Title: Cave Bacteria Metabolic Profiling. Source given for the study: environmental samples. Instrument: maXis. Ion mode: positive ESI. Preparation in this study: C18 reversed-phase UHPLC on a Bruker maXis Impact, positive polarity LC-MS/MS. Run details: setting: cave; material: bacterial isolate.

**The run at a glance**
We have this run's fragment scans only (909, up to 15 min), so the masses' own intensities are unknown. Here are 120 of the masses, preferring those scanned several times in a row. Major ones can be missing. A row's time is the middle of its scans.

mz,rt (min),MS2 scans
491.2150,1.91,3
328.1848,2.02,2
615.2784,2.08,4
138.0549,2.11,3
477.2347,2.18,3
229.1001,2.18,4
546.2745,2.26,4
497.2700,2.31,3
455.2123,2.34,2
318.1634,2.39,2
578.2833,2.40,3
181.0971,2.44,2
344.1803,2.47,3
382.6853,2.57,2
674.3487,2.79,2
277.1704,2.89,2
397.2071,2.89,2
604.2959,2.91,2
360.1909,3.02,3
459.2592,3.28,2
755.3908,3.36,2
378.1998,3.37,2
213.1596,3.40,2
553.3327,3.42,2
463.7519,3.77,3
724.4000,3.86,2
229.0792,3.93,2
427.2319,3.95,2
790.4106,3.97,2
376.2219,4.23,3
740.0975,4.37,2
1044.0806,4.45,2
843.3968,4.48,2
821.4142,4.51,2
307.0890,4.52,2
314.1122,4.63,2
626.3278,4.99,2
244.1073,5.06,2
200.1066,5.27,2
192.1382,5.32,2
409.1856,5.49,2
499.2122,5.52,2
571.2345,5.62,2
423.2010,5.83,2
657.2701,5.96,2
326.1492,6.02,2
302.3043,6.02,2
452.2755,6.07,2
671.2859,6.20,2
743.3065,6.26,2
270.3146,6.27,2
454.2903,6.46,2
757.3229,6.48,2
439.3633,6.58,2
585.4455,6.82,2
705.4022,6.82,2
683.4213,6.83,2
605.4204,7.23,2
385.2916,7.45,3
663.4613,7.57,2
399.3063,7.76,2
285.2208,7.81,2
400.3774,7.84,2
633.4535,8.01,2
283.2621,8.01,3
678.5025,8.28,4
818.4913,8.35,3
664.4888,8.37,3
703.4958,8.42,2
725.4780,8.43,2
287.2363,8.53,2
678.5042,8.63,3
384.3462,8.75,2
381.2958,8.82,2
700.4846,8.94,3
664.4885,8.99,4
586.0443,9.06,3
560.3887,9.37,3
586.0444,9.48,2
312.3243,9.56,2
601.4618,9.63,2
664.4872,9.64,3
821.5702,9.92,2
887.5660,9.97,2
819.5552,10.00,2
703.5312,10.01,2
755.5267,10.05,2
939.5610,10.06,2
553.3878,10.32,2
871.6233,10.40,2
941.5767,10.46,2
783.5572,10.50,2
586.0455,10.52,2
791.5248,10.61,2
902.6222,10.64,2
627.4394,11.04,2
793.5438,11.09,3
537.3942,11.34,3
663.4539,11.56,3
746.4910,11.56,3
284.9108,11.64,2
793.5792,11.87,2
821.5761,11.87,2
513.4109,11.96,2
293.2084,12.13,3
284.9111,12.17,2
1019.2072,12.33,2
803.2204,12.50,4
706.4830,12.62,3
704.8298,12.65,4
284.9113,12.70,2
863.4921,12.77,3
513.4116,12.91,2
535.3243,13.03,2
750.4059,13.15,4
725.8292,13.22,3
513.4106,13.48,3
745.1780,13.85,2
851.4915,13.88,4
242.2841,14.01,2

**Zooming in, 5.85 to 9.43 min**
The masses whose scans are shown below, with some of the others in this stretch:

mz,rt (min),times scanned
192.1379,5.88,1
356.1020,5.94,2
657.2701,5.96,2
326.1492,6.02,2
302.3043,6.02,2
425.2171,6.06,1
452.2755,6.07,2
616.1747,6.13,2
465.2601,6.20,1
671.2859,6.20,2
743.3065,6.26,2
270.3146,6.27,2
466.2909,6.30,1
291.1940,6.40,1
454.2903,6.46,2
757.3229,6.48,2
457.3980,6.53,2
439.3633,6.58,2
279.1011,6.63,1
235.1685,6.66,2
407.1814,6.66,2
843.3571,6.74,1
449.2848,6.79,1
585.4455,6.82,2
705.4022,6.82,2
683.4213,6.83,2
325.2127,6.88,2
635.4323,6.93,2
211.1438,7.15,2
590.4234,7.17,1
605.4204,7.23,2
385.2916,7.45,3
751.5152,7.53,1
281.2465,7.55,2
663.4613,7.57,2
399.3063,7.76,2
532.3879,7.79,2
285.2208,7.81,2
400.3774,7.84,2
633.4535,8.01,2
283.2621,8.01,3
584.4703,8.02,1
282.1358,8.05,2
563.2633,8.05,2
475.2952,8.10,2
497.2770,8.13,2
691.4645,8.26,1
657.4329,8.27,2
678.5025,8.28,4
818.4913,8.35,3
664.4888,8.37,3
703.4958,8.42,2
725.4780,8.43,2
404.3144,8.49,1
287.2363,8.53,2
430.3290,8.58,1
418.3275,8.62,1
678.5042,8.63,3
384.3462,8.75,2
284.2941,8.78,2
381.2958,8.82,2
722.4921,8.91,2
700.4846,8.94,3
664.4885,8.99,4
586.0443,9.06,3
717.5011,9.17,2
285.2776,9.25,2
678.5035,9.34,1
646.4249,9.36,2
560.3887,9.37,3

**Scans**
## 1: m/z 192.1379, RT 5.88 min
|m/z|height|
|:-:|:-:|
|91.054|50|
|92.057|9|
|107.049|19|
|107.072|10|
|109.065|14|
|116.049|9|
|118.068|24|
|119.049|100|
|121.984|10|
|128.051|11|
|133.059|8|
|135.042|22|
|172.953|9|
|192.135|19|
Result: Composition C12H18NO+; not identified further. Class: Benzene and substituted derivatives.
Annotated peaks:
  m/z 119.049 C8H7O+ (loss of C4H11N)
  m/z 109.065 C7H9O+ (loss of C5H9N)
  m/z 107.049 C7H7O+ (loss of C5H11N)
  m/z 91.054 C7H7+

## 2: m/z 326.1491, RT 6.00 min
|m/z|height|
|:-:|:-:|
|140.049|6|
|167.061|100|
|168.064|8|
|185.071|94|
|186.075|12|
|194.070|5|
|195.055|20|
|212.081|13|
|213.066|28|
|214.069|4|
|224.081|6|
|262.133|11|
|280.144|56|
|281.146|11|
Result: C18H20N3O3+; most likely C18H19N3O3 as [M+H]+. No structure assigned.
Possible structures for C18H19N3O3 [M+H]+ (probability):
  0.12 CCC(C)C(NC(=O)c1cc2c(cn1)[nH]c1ccccc12)C(=O)O
  0.09 CCC(C)C(NC(=O)c1nccc2c1[nH]c1ccccc12)C(=O)O (in silico)
  0.05 CC(C)CC(NC(=O)c1cc2c(cn1)[nH]c1ccccc12)C(=O)O
  0.74 not listed
Annotated peaks:
  m/z 280.144 C17H18N3O+ (loss of CH2O2)
  m/z 262.133 C17H16N3+ (loss of CH2O2 + H2O)
  m/z 224.081 C13H10N3O+
  m/z 213.066 C12H9N2O2+
  m/z 212.081 C12H10N3O+
  m/z 195.055 C12H7N2O+
  m/z 194.070 C12H8N3+
  m/z 185.071 C11H9N2O+
  m/z 167.061 C11H7N2+
  m/z 140.049 C10H6N+

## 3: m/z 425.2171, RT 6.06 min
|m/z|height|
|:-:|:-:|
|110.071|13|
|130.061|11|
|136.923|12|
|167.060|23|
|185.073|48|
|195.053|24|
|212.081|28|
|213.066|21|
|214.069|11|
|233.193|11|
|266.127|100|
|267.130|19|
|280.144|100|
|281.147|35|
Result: C23H29N4O4+; most likely C23H28N4O4 as [M+H]+. No structure assigned. Class: Carboxylic acids and derivatives.
Possible structures for C23H28N4O4 [M+H]+ (probability):
  0.21 CC(C)CC(NC(=O)c1cc2c(cn1)[nH]c1ccccc12)C(=O)NC(C(=O)O)C(C)C
  0.19 CCC(C)C(NC(=O)c1cc2c(cn1)[nH]c1ccccc12)C(=O)NC(C(=O)O)C(C)C
  0.60 not listed
Annotated peaks:
  m/z 280.144 C17H18N3O+
  m/z 266.127 C16H16N3O+
  m/z 213.066 C12H9N2O2+
  m/z 212.081 C12H10N3O+
  m/z 185.073 C11H9N2O+
  m/z 167.060 C11H7N2+
  m/z 130.061 C4H8N3O2+
  m/z 110.071 C5H8N3+

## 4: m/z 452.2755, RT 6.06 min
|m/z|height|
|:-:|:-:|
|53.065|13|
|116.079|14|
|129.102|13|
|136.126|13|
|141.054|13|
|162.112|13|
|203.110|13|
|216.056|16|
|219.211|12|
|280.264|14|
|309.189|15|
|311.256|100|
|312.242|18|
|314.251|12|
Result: [M+H]+ of LPE 16:1, C21H42NO7P (rule-based lipid annotation).
Annotated peaks:
  m/z 311.256 C19H35O3+
  m/z 280.264 C18H34NO+
  m/z 219.211 C16H27+
  m/z 162.112 C7H16NO3+
  m/z 141.054 C7H9O3+

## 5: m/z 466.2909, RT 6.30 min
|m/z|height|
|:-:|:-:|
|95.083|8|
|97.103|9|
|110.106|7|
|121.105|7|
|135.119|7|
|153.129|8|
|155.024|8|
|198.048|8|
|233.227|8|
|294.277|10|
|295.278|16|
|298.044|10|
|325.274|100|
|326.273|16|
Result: Lipid: LPE 17:1 (C22H44NO7P, [M+H]+). The chain is known only by its carbons and double bonds.
Annotated peaks:
  m/z 325.274 C20H37O3+
  m/z 294.277 C19H36NO+
  m/z 233.227 C17H29+
  m/z 153.129 C10H17O+
  m/z 97.103 C7H13+

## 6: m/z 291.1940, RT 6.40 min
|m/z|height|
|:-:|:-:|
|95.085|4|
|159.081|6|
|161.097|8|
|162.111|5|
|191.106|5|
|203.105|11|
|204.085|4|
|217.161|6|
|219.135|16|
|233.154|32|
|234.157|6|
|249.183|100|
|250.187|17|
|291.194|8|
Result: Composition C18H27O3+; not identified further.
Possible structures (probability):
  0.08 COC(=O)CC(O)c1cc(C(C)(C)C)c(O)c(C(C)(C)C)c1 as [M+H-H2O]+
  0.05 1-(3,5-ditert-butyl-4-hydroxyphenyl)butane-1,3-dione, CC(=O)CC(=O)c1cc(C(C)(C)C)c(O)c(C(C)(C)C)c1 as [M+H]+
  0.87 not listed
Annotated peaks:
  m/z 291.194 C18H27O3+ (precursor)
  m/z 249.183 C16H25O2+ (loss of C2H2O)
  m/z 233.154 C15H21O2+ (loss of C3H6O)
  m/z 217.161 C15H21O+ (loss of C3H6O2)
  m/z 203.105 C13H15O2+ (loss of C5H12O)
  m/z 191.106 C12H15O2+
  m/z 161.097 C11H13O+
  m/z 159.081 C11H11O+
  m/z 95.085 C7H11+

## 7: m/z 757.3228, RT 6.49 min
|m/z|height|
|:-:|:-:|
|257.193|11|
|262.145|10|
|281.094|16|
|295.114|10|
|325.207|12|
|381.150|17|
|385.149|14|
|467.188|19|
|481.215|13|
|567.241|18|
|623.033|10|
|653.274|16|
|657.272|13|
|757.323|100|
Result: C34H54NaO17+; most likely C34H54O17 as [M+Na]+. No structure assigned. This scan alone may not settle the call.
Annotated peaks:
  m/z 757.323 C34H54NaO17+ (precursor)
  m/z 481.215 C17H37O15+
  m/z 257.193 C18H25O+

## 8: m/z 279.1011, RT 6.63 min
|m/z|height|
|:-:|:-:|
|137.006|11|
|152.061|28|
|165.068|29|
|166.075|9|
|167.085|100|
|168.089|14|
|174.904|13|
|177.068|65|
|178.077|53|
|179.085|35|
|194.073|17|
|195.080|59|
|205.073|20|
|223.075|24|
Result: Composition C18H15O3+; not identified further.
Possible structures for C18H14O3 [M+H]+ (probability):
  0.29 2-ethoxy-3-phenylnaphthalene-1,4-dione, CCOC1=C(c2ccccc2)C(=O)c2ccccc2C1=O
  0.71 not listed
Annotated peaks:
  m/z 223.075 C15H11O2+ (loss of C3H4O)
  m/z 195.080 C14H11O+ (loss of C4H4O2)
  m/z 179.085 C14H11+
  m/z 177.068 C14H9+
  m/z 167.085 C13H11+

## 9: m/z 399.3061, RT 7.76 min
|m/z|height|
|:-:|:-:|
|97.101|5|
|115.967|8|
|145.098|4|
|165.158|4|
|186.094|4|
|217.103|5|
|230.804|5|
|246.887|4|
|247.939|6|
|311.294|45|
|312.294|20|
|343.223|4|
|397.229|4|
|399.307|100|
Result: Fragments with one fitting formula: 97.101 C7H13+. Formula: undetermined. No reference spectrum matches.

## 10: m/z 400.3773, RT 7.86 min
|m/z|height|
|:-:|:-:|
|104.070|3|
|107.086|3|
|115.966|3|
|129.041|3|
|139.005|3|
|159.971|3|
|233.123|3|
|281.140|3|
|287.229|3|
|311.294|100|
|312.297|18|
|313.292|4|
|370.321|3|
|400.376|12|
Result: Ion formula probably C24H50NO3+. This scan alone may not settle the call.
Annotated peaks:
  m/z 400.376 C24H50NO3+ (precursor)
  m/z 311.294 C20H39O2+ (loss of C4H11NO)

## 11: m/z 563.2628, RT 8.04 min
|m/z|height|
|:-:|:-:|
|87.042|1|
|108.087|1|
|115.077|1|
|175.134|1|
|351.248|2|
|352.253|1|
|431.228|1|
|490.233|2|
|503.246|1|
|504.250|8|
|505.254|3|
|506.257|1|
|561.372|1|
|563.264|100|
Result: Losses from the precursor: C2H4O2 to 503.246. Fragments with one fitting formula: 115.077 C6H11O2+. Formula: undetermined. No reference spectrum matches.

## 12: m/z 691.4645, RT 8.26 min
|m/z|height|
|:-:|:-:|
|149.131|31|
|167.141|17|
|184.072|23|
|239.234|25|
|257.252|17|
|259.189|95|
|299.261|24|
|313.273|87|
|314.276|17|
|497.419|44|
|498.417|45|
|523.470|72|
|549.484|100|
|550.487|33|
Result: Formula: undetermined. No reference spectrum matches.

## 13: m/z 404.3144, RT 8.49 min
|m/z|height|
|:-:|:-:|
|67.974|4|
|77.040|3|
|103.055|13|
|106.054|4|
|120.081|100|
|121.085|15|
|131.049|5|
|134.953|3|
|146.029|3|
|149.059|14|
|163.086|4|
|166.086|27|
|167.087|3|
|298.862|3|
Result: Tentative: Phe-C16:0 (C25H41NO3, [M+H]+), CCCCCCCCCCCCCCCC(=O)NC(Cc1ccccc1)C(=O)O, or a close isomer. Could also be FA 16:0 amide of phenylalanine.
Annotated peaks:
  m/z 166.086 C9H12NO2+
  m/z 149.059 C9H9O2+
  m/z 131.049 C9H7O+
  m/z 120.081 C8H10N+
  m/z 103.055 C8H7+

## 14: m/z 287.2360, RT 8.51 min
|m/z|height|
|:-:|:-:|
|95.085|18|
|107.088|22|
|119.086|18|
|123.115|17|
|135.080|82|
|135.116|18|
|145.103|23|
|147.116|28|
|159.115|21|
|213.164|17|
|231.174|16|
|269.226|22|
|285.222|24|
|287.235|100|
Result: Composition C20H31O+; not identified further.
Annotated peaks:
  m/z 287.235 C20H31O+ (precursor)
  m/z 269.226 C20H29+ (loss of H2O)
  m/z 231.174 C16H23O+ (loss of C4H8)
  m/z 213.164 C16H21+ (loss of C4H10O)
  m/z 159.115 C12H15+
  m/z 147.116 C11H15+
  m/z 145.103 C11H13+
  m/z 135.116 C10H15+
  m/z 135.080 C9H11O+
  m/z 119.086 C9H11+
  m/z 95.085 C7H11+

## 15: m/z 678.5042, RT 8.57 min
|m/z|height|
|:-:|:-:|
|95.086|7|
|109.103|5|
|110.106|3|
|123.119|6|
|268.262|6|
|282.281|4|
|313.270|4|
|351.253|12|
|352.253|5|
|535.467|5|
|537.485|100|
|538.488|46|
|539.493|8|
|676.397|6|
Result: Level 3: PE 31:0 | C36H72NO8P | [M+H]+. Sum composition; the individual chains are not resolved.
Annotated peaks:
  m/z 537.485 C34H65O4+
  m/z 351.253 C21H35O4+
  m/z 268.262 C17H34NO+
  m/z 109.103 C8H13+
  m/z 95.086 C7H11+

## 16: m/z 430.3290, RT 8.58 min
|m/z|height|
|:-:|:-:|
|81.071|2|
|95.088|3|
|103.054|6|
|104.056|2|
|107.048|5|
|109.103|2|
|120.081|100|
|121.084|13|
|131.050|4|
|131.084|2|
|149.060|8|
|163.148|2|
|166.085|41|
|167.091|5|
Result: C27H44NO3+; most likely C27H43NO3 as [M+H]+. No structure assigned. Class: Carboxylic acids and derivatives.
Annotated peaks:
  m/z 166.085 C9H12NO2+
  m/z 149.060 C9H9O2+
  m/z 120.081 C8H10N+
  m/z 107.048 C7H7O+
  m/z 103.054 C8H7+

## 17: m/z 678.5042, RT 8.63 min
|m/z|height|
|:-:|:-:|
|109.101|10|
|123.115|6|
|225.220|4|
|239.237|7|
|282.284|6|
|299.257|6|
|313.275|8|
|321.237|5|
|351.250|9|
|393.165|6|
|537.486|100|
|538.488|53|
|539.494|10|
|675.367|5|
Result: Fragments are those of a phosphatidylethanolamine. Mass fits PE 31:0, C36H72NO8P, as [M+H]+.
Annotated peaks:
  m/z 537.486 C34H65O4+
  m/z 351.250 C21H35O4+
  m/z 313.275 C19H37O3+
  m/z 299.257 C18H35O3+
  m/z 239.237 C16H31O+
  m/z 225.220 C15H29O+
  m/z 109.101 C8H13+

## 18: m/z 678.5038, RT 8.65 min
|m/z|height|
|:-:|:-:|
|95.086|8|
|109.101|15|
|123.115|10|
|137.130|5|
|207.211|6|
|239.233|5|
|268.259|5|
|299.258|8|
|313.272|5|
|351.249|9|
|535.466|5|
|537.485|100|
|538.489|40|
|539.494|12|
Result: Fragments are those of a phosphatidylethanolamine. Mass fits PE 31:0, C36H72NO8P, as [M+H]+.
Annotated peaks:
  m/z 537.485 C34H65O4+
  m/z 313.272 C19H37O3+
  m/z 299.258 C18H35O3+
  m/z 207.211 C15H27+
  m/z 123.115 C9H15+
  m/z 109.101 C8H13+
  m/z 95.086 C7H11+

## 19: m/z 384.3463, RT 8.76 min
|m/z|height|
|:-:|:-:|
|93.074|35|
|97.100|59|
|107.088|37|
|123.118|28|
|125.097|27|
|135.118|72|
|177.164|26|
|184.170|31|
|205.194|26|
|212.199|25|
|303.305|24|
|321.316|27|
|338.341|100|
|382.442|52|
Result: C23H46NO3+; most likely C23H45NO3 as [M+H]+. No structure assigned.
Possible structures for C23H45NO3 [M+H]+ (probability):
  0.19 23-amino-23-oxotricosanoic acid, NC(=O)CCCCCCCCCCCCCCCCCCCCCC(=O)O
  0.81 not listed
Annotated peaks:
  m/z 338.341 C22H44NO+ (loss of CH2O2)
  m/z 321.316 C22H41O+ (loss of CH5NO2)
  m/z 303.305 C22H39+
  m/z 212.199 C13H26NO+
  m/z 205.194 C15H25+
  m/z 184.170 C11H22NO+
  m/z 177.164 C13H21+
  m/z 135.118 C10H15+
  m/z 125.097 C8H13O+
  m/z 123.118 C9H15+
  m/z 97.100 C7H13+

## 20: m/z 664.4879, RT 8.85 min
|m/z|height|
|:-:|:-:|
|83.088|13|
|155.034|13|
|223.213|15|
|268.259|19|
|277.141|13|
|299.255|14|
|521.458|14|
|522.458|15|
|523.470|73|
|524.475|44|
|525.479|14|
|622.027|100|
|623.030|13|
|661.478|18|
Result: Lipid: PE 30:0 (C35H70NO8P, [M+H]+).
Annotated peaks:
  m/z 523.470 C33H63O4+
  m/z 521.458 C33H61O4+
  m/z 299.255 C18H35O3+
  m/z 277.141 C16H21O4+
  m/z 155.034 C7H7O4+

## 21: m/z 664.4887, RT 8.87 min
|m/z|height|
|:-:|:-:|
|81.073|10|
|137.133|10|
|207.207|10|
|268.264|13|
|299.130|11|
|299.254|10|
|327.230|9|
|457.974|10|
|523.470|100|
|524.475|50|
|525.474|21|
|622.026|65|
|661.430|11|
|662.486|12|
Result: [M+H]+ of PE 30:0, C35H70NO8P (rule-based lipid annotation).
Annotated peaks:
  m/z 523.470 C33H63O4+
  m/z 268.264 C17H34NO+
  m/z 137.133 C10H17+

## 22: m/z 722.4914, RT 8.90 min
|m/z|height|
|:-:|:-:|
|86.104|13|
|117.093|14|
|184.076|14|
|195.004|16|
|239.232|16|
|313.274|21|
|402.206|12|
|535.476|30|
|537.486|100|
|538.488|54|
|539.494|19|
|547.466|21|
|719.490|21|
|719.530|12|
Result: A weak lead: PS 31:0, C37H72NO10P, [M+H]+.
Annotated peaks:
  m/z 535.476 C34H63O4+
  m/z 313.274 C19H37O3+
  m/z 195.004 C5H8O6P+
  m/z 184.076 C12H10NO+
  m/z 117.093 C6H13O2+

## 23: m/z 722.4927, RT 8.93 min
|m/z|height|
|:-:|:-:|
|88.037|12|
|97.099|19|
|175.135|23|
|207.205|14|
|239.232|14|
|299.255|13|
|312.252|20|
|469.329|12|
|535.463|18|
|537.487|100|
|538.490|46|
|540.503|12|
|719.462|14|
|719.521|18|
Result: Level 3: PS 31:0 | C37H72NO10P | [M+H]+. Sum composition; the individual chains are not resolved.
Annotated peaks:
  m/z 540.503 C33H66NO4+
  m/z 537.487 C34H65O4+
  m/z 469.329 C23H50O7P+
  m/z 312.252 C18H34NO3+
  m/z 299.255 C18H35O3+
  m/z 175.135 C9H19O3+

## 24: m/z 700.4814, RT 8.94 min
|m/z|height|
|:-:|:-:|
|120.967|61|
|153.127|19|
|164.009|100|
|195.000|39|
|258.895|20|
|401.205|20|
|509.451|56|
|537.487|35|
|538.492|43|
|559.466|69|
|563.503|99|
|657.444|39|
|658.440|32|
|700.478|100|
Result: Likely the lipid PE 31:0 (C36H72NO8P, [M+Na]+). This scan alone may not settle the call.
Annotated peaks:
  m/z 658.440 C33H66NNaO8P+ (loss of C3H6)
  m/z 657.444 C34H67NaO8P+ (loss of C2H5N)
  m/z 563.503 C34H68NaO4+
  m/z 559.466 C34H64NaO4+
  m/z 401.205 C18H35NaO6P+
  m/z 164.009 C2H8NNaO4P+
  m/z 120.967 C2H2O4P+

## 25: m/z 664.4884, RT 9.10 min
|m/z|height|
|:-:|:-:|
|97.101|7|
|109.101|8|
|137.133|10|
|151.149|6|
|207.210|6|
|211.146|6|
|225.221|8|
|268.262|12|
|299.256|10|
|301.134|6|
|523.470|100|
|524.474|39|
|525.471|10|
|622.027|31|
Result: phosphatidylethanolamine; PE 30:0; C35H70NO8P; [M+H]+.
Annotated peaks:
  m/z 523.470 C33H63O4+
  m/z 299.256 C18H35O3+
  m/z 268.262 C17H34NO+
  m/z 225.221 C15H29O+
  m/z 207.210 C15H27+
  m/z 151.149 C11H19+
  m/z 137.133 C10H17+
  m/z 109.101 C8H13+
  m/z 97.101 C7H13+

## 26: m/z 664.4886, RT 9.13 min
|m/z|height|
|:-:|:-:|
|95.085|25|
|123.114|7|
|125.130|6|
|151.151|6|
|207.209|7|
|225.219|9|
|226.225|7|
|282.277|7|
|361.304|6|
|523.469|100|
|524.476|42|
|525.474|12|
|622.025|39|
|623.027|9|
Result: Lipid: PE 30:0 (C35H70NO8P, [M+H]+).
Annotated peaks:
  m/z 523.469 C33H63O4+
  m/z 282.277 C18H36NO+
  m/z 225.219 C15H29O+
  m/z 207.209 C15H27+
  m/z 95.085 C7H11+

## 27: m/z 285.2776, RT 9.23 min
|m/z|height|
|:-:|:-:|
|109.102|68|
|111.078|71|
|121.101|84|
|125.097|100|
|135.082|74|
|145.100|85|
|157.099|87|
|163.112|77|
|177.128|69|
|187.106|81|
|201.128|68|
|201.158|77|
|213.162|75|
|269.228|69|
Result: Ion formula probably C18H37O2+. This scan alone may not settle the call. Much of the strong signal is not assigned to this ion.

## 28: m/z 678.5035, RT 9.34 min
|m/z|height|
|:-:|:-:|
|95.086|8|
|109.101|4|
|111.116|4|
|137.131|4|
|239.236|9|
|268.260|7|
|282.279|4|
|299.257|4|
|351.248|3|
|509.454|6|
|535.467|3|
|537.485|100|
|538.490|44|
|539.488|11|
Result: Level 3: PE 31:0 | C36H72NO8P | [M+H]+. Sum composition; the individual chains are not resolved.
Annotated peaks:
  m/z 537.485 C34H65O4+
  m/z 282.279 C18H36NO+
  m/z 239.236 C16H31O+
  m/z 111.116 C8H15+
  m/z 95.086 C7H11+

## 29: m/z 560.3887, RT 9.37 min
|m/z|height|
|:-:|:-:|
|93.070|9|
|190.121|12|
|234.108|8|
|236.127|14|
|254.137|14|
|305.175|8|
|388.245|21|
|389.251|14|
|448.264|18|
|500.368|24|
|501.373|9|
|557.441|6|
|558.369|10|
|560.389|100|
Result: C31H55NNaO6+; most likely C31H55NO6 as [M+Na]+. No structure assigned.
Annotated peaks:
  m/z 560.389 C31H55NNaO6+ (precursor)
  m/z 500.368 C29H51NNaO4+ (loss of C2H4O2)
  m/z 448.264 C23H39NNaO6+
  m/z 388.245 C21H35NNaO4+
  m/z 234.108 C11H17NNaO3+
  m/z 93.070 C7H9+

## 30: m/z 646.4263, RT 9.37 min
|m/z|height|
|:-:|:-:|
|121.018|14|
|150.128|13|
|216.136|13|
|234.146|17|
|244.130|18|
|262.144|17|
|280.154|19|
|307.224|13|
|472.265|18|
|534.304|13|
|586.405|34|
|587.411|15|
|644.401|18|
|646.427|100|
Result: Ion formula probably C35H61NNaO8+. This scan alone may not settle the call.
Annotated peaks:
  m/z 646.427 C35H61NNaO8+ (precursor)
  m/z 586.405 C33H57NNaO6+ (loss of C2H4O2)
  m/z 534.304 C27H45NNaO8+
  m/z 472.265 C25H39NNaO6+
  m/z 244.130 C13H19NNaO2+
  m/z 234.146 C12H21NNaO2+
  m/z 150.128 C10H16N+

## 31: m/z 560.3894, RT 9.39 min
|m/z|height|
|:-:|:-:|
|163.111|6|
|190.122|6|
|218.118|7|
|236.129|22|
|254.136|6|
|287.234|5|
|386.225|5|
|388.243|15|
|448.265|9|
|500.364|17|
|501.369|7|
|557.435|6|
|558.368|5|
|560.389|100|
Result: C31H55NNaO6+; most likely C31H55NO6 as [M+Na]+. No structure assigned. This scan alone may not settle the call.
Annotated peaks:
  m/z 560.389 C31H55NNaO6+ (precursor)
  m/z 448.265 C23H39NNaO6+
  m/z 388.243 C21H35NNaO4+
  m/z 236.129 C13H18NO3+
  m/z 218.118 C13H16NO2+

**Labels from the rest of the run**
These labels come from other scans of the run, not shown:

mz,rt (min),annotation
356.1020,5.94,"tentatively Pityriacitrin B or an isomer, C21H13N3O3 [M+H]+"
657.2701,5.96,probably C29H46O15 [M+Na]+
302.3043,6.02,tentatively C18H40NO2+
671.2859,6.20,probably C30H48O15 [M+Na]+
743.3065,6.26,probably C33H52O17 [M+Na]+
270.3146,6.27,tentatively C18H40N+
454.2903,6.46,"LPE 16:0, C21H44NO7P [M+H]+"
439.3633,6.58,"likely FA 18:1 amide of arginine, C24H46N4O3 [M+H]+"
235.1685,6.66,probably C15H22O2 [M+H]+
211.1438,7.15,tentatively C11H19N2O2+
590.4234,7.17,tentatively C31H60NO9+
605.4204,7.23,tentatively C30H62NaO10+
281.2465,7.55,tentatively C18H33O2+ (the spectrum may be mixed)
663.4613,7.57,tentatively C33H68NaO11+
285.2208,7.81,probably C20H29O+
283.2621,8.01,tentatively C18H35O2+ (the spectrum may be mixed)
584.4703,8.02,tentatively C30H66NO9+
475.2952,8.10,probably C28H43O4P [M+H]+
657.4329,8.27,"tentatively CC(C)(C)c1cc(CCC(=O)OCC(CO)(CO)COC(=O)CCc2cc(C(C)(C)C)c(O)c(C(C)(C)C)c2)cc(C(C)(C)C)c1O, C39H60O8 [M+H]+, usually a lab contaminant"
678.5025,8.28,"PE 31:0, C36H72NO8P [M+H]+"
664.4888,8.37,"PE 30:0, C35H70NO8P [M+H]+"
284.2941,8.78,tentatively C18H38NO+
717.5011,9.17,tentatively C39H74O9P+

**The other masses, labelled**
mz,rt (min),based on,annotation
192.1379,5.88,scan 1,C12H18NO+
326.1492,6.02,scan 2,probably C18H19N3O3 [M+H]+
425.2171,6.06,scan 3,probably C23H28N4O4 [M+H]+
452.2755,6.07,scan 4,"LPE 16:1, C21H42NO7P [M+H]+"
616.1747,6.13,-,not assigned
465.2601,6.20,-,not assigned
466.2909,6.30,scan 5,"LPE 17:1, C22H44NO7P [M+H]+"
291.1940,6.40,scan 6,C18H27O3+
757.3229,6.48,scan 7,probably C34H54O17 [M+Na]+
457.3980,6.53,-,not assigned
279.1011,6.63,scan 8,C18H15O3+
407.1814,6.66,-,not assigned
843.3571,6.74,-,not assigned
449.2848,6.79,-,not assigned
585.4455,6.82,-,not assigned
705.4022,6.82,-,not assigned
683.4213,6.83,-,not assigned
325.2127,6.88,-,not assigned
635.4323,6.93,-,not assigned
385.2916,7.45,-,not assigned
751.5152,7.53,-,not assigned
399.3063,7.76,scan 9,not assigned
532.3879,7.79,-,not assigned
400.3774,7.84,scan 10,tentatively C24H50NO3+
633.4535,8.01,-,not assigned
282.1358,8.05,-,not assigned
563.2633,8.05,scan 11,not assigned
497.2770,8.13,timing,probably [M+Na]+ of the molecule that gives 475.2952 (C28H43O4P)
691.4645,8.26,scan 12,not assigned
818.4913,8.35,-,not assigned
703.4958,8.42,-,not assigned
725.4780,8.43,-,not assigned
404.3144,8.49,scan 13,"tentatively Phe-C16:0 or an isomer, C25H41NO3 [M+H]+"
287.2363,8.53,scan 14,C20H31O+
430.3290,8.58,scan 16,probably C27H43NO3 [M+H]+
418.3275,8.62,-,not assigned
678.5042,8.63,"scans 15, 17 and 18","PE 31:0, C36H72NO8P [M+H]+"
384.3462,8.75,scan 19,probably C23H45NO3 [M+H]+
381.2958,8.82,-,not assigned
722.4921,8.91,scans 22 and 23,"PS 31:0, C37H72NO10P [M+H]+"
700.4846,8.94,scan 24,"likely PE 31:0, C36H72NO8P [M+Na]+"
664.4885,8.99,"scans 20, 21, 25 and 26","PE 30:0, C35H70NO8P [M+H]+"
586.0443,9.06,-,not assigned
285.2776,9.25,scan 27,tentatively C18H37O2+ (the spectrum may be mixed)
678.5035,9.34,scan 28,"PE 31:0, C36H72NO8P [M+H]+"
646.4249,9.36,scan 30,tentatively C35H61NNaO8+
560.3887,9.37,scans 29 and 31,probably C31H55NO6 [M+Na]+

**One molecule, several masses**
- At 8.10 min, 2 masses probably come from one molecule, C28H43O4P: 475.2952 [M+H]+ and 497.2770 [M+Na]+.